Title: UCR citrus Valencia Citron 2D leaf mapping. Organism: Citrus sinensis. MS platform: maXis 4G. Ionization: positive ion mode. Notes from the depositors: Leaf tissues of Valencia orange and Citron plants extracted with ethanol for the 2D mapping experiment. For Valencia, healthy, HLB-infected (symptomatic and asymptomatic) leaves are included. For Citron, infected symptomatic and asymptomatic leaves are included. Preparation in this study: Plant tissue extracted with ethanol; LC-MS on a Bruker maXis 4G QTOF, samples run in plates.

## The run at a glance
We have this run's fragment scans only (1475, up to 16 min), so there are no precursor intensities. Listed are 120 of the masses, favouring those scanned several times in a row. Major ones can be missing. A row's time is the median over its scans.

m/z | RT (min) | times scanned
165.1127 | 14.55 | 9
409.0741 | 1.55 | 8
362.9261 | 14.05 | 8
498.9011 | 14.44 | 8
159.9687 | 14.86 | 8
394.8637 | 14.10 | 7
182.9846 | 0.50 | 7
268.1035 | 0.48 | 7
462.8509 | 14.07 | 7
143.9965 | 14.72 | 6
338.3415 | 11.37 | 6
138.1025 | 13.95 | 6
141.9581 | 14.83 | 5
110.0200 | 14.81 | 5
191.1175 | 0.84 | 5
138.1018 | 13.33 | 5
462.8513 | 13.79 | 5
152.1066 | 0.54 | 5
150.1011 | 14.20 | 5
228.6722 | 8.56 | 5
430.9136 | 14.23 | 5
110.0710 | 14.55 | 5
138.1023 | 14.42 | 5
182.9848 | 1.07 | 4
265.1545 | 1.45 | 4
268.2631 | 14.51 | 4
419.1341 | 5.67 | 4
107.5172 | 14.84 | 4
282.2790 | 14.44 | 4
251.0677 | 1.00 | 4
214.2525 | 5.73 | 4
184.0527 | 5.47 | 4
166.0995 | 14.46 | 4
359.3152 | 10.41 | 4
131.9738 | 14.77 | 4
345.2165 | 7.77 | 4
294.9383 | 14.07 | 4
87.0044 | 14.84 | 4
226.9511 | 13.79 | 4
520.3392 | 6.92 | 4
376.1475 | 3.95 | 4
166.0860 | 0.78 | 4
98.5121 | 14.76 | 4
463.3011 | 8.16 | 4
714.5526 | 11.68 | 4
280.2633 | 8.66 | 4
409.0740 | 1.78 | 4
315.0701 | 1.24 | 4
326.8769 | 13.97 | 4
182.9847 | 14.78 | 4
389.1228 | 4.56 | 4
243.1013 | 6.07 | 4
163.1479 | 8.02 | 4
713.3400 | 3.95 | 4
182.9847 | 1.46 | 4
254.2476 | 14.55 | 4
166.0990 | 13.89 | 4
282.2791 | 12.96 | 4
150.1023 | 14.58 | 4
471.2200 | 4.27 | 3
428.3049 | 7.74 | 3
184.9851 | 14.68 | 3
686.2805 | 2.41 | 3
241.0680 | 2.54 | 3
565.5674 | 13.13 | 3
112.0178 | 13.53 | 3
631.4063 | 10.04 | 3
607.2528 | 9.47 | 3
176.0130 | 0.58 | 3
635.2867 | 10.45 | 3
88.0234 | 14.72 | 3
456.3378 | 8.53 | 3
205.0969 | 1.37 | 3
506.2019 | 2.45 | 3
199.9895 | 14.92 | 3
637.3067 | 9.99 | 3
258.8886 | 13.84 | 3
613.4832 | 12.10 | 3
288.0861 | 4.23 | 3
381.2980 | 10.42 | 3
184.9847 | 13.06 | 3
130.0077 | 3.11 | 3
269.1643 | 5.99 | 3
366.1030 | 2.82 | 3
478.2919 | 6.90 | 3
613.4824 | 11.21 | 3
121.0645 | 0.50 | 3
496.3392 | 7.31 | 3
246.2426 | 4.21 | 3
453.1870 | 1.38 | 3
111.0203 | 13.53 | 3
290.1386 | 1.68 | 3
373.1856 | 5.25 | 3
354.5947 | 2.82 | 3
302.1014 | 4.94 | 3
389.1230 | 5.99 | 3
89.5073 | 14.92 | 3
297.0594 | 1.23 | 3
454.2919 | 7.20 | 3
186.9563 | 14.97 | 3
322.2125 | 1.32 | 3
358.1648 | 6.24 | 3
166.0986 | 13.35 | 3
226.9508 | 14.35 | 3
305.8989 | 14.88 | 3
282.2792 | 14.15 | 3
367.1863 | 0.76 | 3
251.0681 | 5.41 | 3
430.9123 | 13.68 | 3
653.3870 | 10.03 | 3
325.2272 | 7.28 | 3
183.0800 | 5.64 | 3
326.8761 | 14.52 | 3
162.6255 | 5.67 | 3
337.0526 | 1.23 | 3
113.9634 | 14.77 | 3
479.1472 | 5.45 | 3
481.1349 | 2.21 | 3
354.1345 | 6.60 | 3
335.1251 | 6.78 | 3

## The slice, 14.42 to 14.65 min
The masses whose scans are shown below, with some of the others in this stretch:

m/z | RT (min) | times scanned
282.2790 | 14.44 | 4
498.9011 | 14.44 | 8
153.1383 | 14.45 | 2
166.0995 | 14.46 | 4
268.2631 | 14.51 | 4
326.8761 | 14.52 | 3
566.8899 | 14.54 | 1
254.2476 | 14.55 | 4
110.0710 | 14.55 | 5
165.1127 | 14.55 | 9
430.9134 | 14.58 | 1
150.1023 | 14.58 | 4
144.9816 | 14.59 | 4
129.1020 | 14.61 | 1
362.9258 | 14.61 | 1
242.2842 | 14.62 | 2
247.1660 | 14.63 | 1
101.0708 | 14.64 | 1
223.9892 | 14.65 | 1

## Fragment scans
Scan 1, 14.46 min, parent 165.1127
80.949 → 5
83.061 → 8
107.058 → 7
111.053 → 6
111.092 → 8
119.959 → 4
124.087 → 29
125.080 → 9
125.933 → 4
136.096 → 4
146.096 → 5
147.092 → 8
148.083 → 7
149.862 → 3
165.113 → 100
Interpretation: Composition C8H13N4+; not identified further. A better scan would help confirm this.

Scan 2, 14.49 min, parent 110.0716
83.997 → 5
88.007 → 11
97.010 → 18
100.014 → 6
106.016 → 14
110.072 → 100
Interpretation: Ion C5H8N3+, likely [M+H]+ of C5H7N3; structure open.

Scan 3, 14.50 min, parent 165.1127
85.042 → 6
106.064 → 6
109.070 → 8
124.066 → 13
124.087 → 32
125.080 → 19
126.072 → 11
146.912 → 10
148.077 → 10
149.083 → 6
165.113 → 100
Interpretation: Tentative composition C8H13N4+. A better scan would help confirm this.

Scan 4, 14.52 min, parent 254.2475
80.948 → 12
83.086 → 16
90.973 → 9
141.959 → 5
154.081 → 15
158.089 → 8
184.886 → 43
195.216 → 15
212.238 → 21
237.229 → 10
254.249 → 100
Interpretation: Mass differences fit C2H2O to 212.238. Tentative composition C16H32NO+. A better scan would help confirm this.

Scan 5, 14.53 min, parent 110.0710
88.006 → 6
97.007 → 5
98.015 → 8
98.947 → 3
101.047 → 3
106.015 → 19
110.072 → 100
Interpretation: Tentative composition C5H8N3+. A better scan would help confirm this.

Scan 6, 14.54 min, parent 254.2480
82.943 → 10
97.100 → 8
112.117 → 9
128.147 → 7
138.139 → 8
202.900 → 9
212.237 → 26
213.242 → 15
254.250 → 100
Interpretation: Mass differences fit C2H2O to 212.237. Tentative composition C16H32NO+.

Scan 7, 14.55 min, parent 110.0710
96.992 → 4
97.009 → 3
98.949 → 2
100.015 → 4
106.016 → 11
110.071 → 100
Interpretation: Tentative composition C5H8N3+.

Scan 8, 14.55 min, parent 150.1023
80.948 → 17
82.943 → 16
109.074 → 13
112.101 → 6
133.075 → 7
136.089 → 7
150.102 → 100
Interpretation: Mass differences fit NH3 to 133.075. Tentative composition C8H12N3+.

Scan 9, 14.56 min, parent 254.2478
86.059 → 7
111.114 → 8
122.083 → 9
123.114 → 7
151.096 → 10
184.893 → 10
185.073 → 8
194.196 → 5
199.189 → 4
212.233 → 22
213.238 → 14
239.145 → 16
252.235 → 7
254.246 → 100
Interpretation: Tentative composition C16H32NO+. A better scan would help confirm this.

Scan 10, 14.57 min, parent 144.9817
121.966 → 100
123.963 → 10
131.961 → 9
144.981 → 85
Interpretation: Likely inorganic or metal-containing ion.

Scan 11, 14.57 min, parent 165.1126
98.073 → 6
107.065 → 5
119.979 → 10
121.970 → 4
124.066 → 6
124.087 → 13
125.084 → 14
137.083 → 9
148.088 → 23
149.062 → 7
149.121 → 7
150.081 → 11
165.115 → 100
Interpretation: Tentative composition C8H13N4+. A better scan would help confirm this.

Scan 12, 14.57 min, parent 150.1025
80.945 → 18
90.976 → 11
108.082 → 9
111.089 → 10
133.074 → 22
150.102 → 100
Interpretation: Composition C8H12N3+; not identified further. A better scan would help confirm this.

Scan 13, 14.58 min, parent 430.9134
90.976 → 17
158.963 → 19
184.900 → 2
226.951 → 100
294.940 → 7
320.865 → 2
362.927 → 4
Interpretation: Likely salt cluster ion.

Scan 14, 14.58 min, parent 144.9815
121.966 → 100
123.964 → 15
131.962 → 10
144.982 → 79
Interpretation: Likely inorganic or metal-containing ion.

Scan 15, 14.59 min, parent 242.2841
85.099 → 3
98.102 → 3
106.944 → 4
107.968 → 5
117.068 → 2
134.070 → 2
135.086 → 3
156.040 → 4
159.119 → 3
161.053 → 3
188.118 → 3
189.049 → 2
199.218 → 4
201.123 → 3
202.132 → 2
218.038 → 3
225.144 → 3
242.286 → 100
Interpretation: Tentative composition C16H36N+.

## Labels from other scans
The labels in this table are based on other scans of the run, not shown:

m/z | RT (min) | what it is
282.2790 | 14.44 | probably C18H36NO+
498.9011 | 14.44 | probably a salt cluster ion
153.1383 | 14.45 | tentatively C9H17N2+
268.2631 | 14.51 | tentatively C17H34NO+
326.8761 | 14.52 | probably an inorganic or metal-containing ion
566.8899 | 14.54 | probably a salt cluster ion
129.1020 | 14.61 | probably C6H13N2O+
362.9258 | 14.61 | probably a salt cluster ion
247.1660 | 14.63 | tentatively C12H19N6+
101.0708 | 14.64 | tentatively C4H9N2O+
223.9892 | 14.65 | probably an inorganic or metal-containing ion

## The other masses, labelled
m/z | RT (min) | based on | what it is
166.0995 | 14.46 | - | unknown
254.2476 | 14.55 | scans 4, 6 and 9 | tentatively C16H32NO+
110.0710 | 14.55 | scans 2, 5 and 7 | probably C5H7N3 [M+H]+
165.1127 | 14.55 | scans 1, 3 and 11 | probably C8H13N4+
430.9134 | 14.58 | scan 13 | probably a salt cluster ion
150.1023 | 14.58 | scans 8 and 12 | tentatively C8H12N3+
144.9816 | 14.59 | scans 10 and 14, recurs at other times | probably an inorganic or metal-containing ion (perhaps background, or a peak's tail)
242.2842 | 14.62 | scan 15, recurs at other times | tentatively C16H36N+ (perhaps background, or a peak's tail)